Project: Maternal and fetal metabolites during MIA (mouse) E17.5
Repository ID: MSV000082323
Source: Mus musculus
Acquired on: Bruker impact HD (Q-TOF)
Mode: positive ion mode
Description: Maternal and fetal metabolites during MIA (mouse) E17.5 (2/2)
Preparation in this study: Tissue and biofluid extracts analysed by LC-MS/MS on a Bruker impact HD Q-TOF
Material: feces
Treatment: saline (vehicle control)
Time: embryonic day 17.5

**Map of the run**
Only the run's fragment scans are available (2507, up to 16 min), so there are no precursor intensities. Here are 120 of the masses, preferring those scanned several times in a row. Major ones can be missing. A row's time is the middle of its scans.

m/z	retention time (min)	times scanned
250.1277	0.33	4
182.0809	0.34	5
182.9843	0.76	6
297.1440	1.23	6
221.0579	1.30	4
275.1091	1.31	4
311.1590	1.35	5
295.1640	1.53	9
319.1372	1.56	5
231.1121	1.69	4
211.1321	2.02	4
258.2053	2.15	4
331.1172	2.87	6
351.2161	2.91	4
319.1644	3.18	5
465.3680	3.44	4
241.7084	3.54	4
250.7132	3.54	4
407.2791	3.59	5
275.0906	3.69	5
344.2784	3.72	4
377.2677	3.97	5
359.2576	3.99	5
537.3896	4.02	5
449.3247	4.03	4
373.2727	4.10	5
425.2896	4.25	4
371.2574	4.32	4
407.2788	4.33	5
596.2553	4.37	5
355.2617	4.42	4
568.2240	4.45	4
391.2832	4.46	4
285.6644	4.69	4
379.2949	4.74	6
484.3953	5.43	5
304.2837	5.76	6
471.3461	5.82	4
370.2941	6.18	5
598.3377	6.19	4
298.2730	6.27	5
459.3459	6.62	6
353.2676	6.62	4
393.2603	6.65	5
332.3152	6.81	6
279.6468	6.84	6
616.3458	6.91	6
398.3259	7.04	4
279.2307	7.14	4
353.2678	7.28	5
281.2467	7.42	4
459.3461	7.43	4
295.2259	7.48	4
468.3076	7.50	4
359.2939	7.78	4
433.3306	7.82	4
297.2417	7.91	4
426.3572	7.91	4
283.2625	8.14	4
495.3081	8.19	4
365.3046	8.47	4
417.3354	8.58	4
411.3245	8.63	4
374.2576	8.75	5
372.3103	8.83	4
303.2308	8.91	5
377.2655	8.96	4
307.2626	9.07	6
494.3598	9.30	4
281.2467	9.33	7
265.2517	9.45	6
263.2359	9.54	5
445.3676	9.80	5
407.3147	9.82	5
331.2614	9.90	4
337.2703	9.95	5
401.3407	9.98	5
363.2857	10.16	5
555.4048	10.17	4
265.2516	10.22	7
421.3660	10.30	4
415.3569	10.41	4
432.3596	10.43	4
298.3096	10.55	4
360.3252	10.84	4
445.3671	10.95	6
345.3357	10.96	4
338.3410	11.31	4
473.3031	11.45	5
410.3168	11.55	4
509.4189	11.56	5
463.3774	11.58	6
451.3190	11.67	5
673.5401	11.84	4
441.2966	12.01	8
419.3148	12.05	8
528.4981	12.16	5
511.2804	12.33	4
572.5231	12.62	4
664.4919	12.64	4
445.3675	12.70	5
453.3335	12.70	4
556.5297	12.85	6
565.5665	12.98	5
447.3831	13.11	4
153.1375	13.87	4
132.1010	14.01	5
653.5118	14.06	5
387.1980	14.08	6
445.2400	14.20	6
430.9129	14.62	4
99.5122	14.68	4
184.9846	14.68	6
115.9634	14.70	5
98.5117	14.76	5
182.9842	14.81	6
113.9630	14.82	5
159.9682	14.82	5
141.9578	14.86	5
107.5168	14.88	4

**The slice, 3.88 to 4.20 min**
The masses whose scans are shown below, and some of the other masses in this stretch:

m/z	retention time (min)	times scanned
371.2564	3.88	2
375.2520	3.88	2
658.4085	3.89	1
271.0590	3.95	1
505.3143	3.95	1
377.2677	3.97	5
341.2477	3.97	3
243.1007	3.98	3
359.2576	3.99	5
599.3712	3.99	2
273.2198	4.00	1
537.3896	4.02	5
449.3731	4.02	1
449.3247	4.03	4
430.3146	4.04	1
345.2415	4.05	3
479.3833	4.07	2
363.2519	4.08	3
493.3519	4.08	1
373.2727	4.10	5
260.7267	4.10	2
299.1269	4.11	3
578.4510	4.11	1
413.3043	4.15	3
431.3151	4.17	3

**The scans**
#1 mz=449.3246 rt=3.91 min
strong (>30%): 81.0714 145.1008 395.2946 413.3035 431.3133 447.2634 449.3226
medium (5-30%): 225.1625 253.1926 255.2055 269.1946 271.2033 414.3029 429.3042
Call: Composition C27H45O5+; not identified further.

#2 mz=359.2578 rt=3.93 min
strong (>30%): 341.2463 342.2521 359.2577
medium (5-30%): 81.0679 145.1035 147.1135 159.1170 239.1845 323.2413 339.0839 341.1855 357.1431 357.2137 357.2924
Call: Composition C23H35O3+; not identified further.

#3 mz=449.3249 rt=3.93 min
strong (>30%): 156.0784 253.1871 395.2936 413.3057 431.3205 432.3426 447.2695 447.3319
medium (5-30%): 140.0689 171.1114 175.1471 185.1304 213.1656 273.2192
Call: Best ion formula, uncertain: C27H45O5+. Much of the strong signal is not assigned to this ion.

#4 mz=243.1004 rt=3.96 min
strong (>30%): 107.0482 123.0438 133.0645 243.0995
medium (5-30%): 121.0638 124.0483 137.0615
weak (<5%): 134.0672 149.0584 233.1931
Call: C15H14O3, seen as [M+H]+. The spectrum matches Equol, c1cc2c(cc1O)OCC(c1ccc(O)cc1)C2 (MSI level 2). Class: Phenylpropanoids and polyketides > Isoflavonoids.
Peak formulas, by exact mass: 107.0482 = C7H7O+ hydroxybenzyl | 121.0638 = C8H9O+ | 123.0438 = C7H7O2+ | 133.0645 = C9H9O+ | 149.0584 = C9H9O2+ (C6H6O lost) | 243.0995 = C15H15O3+ precursor

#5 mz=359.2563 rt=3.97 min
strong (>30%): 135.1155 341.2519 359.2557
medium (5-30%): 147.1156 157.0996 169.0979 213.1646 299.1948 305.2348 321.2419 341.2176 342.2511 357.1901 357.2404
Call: Composition C23H35O3+; not identified further. A better scan would help confirm this.

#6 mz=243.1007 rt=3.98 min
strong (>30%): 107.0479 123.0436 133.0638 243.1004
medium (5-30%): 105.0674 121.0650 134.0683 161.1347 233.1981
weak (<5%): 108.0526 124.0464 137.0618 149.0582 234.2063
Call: [M+H]+ of Equol (C15H14O3); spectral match. Oc1ccc(C2COc3cc(O)ccc3C2)cc1. Compound class: Phenylpropanoids and polyketides > Isoflavonoids.
Peak formulas, by exact mass: 107.0479 = C7H7O+ hydroxybenzyl | 121.0650 = C8H9O+ | 123.0436 = C7H7O2+ | 133.0638 = C9H9O+ | 149.0582 = C9H9O2+ (C6H6O lost) | 243.1004 = C15H15O3+ precursor

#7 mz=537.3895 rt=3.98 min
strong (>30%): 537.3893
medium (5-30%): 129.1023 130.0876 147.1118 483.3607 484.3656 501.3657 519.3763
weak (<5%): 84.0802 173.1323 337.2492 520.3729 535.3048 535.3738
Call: [M+H]+ of C30H52N2O6; best candidate, uncertain: Lys-CA, CC(CCC(=O)NC(CCCCN)C(=O)O)C1CCC2C3C(O)CC4CC(O)CCC4(C)C3CC(O)C12C.

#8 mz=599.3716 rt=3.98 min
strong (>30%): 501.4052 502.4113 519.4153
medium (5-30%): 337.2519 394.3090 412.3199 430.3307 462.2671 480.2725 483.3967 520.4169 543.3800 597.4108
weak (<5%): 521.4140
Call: Likely formula C31H54N2O7S ([M+H]+, ion C31H55N2O7S+).
Peak formulas, by exact mass: 337.2519 = C16H37N2O3S+ | 412.3199 = C27H42NO2+ | 430.3307 = C27H44NO3+ | 483.3967 = C28H55N2O2S+ | 501.4052 = C31H53N2O3+ (H2O4S lost) | 519.4153 = C31H55N2O4+ (SO3 lost) | 543.3800 = C29H55N2O5S+ (C2O2 lost)

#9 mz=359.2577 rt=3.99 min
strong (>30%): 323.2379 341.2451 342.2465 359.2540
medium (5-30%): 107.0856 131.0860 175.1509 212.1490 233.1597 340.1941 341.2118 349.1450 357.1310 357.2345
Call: By mass alone: 107.0856 C8H11+.

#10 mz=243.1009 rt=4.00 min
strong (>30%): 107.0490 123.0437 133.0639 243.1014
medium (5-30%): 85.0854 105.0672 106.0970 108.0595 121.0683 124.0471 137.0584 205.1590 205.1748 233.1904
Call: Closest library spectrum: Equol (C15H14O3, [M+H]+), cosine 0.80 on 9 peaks; too weak to name it. Ranked ion formulas (unconfirmed): C15H15O3+ 0.86. Under C15H15O3+: assigned product ions: 137.0584 C8H9O2+, 133.0639 C9H9O+, 123.0437 C7H7O2+, 107.0490 C7H7O+.

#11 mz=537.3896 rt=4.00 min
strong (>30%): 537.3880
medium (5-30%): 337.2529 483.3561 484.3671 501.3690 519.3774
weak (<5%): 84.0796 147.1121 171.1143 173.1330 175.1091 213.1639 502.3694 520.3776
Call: [M+H]+ of C30H52N2O6; a weak lead is Lys-CA, CC(CCC(=O)NC(CCCCN)C(=O)O)C1CCC2C3C(O)CC4CC(O)CCC4(C)C3CC(O)C12C or something close to it. Likely class: Steroids and steroid derivatives.
Peak formulas, by exact mass: 84.0796 = C5H10N+ | 147.1121 = C6H15N2O2+ | 213.1639 = C16H21+ | 483.3561 = C30H47N2O3+ (3 H2O lost) | 501.3690 = C30H49N2O4+ (2 H2O lost) | 519.3774 = C30H51N2O5+ (H2O lost) | 537.3880 = C30H53N2O6+ precursor
Possible structures for C30H52N2O6 [M+H]+ (probability): 0.20 Lys-CA, CC(CCC(=O)NC(CCCCN)C(=O)O)C1CCC2C3C(O)CC4CC(O)CCC4(C)C3CC(O)C12C | 0.06 CC(CCC(=O)C(N)(CCCCN)C(=O)O)C1CCC2C3C(O)CC4CC(O)CCC4(C)C3CC(O)C12C | 0.74 other

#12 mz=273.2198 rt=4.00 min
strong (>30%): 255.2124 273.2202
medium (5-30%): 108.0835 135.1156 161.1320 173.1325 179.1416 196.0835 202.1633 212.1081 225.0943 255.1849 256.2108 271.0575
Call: Composition C19H29O+; not identified further. A better scan would help confirm this.

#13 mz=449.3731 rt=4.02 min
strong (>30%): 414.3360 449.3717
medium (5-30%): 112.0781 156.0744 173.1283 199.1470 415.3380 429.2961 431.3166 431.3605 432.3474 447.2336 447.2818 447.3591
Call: Composition C27H49N2O3+; not identified further.

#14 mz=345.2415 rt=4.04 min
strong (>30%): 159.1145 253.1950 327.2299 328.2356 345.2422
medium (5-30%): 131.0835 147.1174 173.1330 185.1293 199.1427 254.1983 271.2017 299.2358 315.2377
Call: Composition C22H33O3+; not identified further.

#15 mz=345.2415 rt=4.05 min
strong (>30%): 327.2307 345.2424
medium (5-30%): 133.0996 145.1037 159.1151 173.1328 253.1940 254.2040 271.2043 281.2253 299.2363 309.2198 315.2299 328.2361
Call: Composition C22H33O3+; not identified further. A better scan would help confirm this.
Peak formulas, by exact mass: 173.1328 = C13H17+ | 253.1940 = C19H25+ (C3H8O3 lost) | 271.2043 = C19H27O+ (C3H6O2 lost) | 281.2253 = C21H29+ (CH2O2 + H2O lost) | 299.2363 = C21H31O+ (CH2O2 lost) | 309.2198 = C22H29O+ (2 H2O lost) | 315.2299 = C21H31O2+ (CH2O lost) | 327.2307 = C22H31O2+ (H2O lost) | 345.2424 = C22H33O3+ precursor

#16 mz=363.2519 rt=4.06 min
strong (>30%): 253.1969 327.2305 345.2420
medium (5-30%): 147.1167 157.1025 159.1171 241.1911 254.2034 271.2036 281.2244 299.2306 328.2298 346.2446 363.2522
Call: Composition C22H35O4+; not identified further. A better scan would help confirm this.
Peak formulas, by exact mass: 147.1167 = C11H15+ | 159.1171 = C12H15+ | 271.2036 = C19H27O+ (C3H8O3 lost) | 281.2244 = C21H29+ | 327.2305 = C22H31O2+ (2 H2O lost) | 345.2420 = C22H33O3+ (H2O lost) | 363.2522 = C22H35O4+ precursor
Possible structures for C22H34O4 [M+H]+ (probability): 0.04 CC1C(=O)OC2CC3C4CCC5CC(O)C(O)CC5(C)C4CCC3(C)C21 | 0.03 CC1C(=O)OC2CC3C4CCC5CC(O)CCC5(C)C4CC(O)C3(C)C21 | 0.03 CC1C(=O)OC2CC3C4CC(O)C5CC(O)CCC5(C)C4CCC3(C)C21 | 0.90 other

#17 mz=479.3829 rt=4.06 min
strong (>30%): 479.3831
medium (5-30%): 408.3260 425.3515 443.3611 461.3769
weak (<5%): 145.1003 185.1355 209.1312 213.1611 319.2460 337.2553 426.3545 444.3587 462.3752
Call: Likely Putrescine-CA, CC(CCC(=O)NCCCCN)C1CCC2C3C(O)CC4CC(O)CCC4(C)C3CC(O)C12C or a close isomer (C28H50N2O4, [M+H]+). Likely class: Steroids and steroid derivatives.
Peak formulas, by exact mass: 145.1003 = C11H13+ | 209.1312 = C16H17+ | 408.3260 = C28H42NO+ | 425.3515 = C28H45N2O+ (3 H2O lost) | 443.3611 = C28H47N2O2+ (2 H2O lost) | 479.3831 = C28H51N2O4+ precursor
Possible structures for C28H50N2O4 [M+H]+ (probability): 0.47 Putrescine-CA, CC(CCC(=O)NCCCCN)C1CCC2C3C(O)CC4CC(O)CCC4(C)C3CC(O)C12C | 0.03 CC(CCC(=O)NCCCCN)C1CCC2C3C(O)C(O)C4CC(O)CCC4(C)C3CCC12C (in silico) | 0.50 other

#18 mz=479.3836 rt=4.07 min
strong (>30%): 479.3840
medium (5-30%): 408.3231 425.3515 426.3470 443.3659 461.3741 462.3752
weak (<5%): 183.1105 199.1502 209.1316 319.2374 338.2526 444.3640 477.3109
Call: Likely Putrescine-CA, CC(CCC(=O)NCCCCN)C1CCC2C3C(O)CC4CC(O)CCC4(C)C3CC(O)C12C or a close isomer (C28H50N2O4, [M+H]+). Likely class: Steroids and steroid derivatives.
Peak formulas, by exact mass: 209.1316 = C16H17+ | 319.2374 = C19H31N2O2+ | 408.3231 = C28H42NO+ | 425.3515 = C28H45N2O+ (3 H2O lost) | 461.3741 = C28H49N2O3+ (H2O lost) | 479.3840 = C28H51N2O4+ precursor
Possible structures for C28H50N2O4 [M+H]+ (probability): 0.47 Putrescine-CA, CC(CCC(=O)NCCCCN)C1CCC2C3C(O)CC4CC(O)CCC4(C)C3CC(O)C12C | 0.03 CC(CCC(=O)NCCCCN)C1CCC2C3C(O)C(O)C4CC(O)CCC4(C)C3CCC12C (in silico) | 0.50 other

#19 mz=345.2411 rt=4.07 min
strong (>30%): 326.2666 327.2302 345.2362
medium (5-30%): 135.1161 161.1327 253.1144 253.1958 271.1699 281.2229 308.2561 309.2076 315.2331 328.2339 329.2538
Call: Neutral losses: H2O to 327.2302. By mass alone: 135.1161 C10H15+.

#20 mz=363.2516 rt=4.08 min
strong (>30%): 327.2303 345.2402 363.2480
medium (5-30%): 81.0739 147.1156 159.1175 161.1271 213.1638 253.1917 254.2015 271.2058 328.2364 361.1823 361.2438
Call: Composition C22H35O4+; not identified further.

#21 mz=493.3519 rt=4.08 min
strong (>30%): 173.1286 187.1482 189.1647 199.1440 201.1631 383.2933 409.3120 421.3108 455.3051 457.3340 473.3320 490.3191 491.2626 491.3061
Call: Best ion formula, uncertain: C29H49O6+. Much of the strong signal is not assigned to this ion.

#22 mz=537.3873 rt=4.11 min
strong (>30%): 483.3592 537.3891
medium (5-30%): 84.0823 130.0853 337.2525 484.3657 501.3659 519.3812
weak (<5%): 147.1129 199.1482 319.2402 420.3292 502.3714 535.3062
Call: Best ion formula, uncertain: C30H53N2O6+. A better scan would help confirm this.

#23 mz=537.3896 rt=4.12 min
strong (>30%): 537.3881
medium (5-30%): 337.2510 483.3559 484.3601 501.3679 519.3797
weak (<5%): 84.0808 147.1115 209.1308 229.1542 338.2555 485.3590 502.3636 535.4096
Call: [M+H]+ of C30H52N2O6. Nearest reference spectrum Lys-CA, CC(CCC(=O)NC(CCCCN)C(=O)O)C1CCC2C3C(O)CC4CC(O)CCC4(C)C3CC(O)C12C; the fit is partial, so an isomer is as likely.
Peak formulas, by exact mass: 84.0808 = C5H10N+ | 147.1115 = C6H15N2O2+ | 209.1308 = C16H17+ | 229.1542 = C11H21N2O3+ | 483.3559 = C30H47N2O3+ (3 H2O lost) | 501.3679 = C30H49N2O4+ (2 H2O lost) | 519.3797 = C30H51N2O5+ (H2O lost) | 537.3881 = C30H53N2O6+ precursor

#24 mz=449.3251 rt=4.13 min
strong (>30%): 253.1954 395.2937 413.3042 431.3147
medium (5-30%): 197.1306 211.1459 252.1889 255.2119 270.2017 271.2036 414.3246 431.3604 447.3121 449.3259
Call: Composition C27H45O5+; not identified further. Likely class: Steroids and steroid derivatives.
Peak formulas, by exact mass: 271.2036 = C19H27O+ | 395.2937 = C27H39O2+ (3 H2O lost) | 413.3042 = C27H41O3+ (2 H2O lost) | 431.3147 = C27H43O4+ (H2O lost) | 449.3259 = C27H45O5+ precursor
Possible structures for C27H46O6 [M+H-H2O]+ (probability): 0.15 CC(CCCC(C)C1CCC2C3C(O)CC4CC(O)C(O)CC4(C)C3CC(O)C12C)C(=O)O | 0.85 other

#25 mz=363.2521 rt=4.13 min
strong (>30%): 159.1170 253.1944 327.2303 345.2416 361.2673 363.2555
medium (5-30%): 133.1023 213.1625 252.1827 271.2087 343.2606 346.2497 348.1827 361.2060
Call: Ranked ion formulas (unconfirmed): C22H35O4+ 0.95. Under C22H35O4+: assigned ions: 345.2416 C22H33O3+, 327.2303 C22H31O2+, 253.1944 C19H25+, 213.1625 C16H21+, 159.1170 C12H15+. Neutral losses: H2O to 345.2416, 2 H2O to 327.2303.

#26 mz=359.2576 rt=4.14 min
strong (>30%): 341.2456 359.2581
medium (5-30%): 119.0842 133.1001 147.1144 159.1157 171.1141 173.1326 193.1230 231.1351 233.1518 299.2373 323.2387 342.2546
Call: Composition C23H35O3+; not identified further.
Peak formulas, by exact mass: 119.0842 = C9H11+ | 133.1001 = C10H13+ | 159.1157 = C12H15+ | 173.1326 = C13H17+ | 233.1518 = C15H21O2+ | 341.2456 = C23H33O2+ (H2O lost) | 342.2546 = C23H34O2+• | 359.2581 = C23H35O3+ precursor

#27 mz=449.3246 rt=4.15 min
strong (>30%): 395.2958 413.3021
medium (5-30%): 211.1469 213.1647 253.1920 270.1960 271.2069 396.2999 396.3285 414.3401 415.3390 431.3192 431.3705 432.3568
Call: Composition C27H45O5+; not identified further.

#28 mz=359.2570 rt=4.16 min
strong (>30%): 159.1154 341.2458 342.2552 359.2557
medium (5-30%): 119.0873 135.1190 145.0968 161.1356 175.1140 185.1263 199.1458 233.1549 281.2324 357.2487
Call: Composition C23H35O3+; not identified further.

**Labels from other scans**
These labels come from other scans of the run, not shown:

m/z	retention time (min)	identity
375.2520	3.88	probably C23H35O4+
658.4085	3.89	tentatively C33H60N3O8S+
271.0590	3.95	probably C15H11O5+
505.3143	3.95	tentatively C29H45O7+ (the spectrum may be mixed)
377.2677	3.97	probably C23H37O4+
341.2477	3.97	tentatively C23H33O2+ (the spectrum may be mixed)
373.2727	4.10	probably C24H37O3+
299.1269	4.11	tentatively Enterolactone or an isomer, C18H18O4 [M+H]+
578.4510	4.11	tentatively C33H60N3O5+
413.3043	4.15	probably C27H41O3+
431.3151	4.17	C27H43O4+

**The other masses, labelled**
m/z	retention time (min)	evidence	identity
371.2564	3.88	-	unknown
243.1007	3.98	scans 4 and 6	putatively Equol, C15H14O3 [M+H]+
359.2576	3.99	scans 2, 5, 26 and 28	probably C23H35O3+
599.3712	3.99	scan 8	probably C31H54N2O7S [M+H]+
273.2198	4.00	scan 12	probably C19H29O+
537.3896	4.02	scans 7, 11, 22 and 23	tentatively Lys-CA, C30H52N2O6 [M+H]+
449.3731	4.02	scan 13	probably C27H49N2O3+
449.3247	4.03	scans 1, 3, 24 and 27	probably C27H45O5+
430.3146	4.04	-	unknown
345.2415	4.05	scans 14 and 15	probably C22H33O3+
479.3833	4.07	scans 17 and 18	likely Putrescine-CA or an isomer, C28H50N2O4 [M+H]+
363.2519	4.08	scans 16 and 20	probably C22H35O4+
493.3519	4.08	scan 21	tentatively C29H49O6+ (the spectrum may be mixed)
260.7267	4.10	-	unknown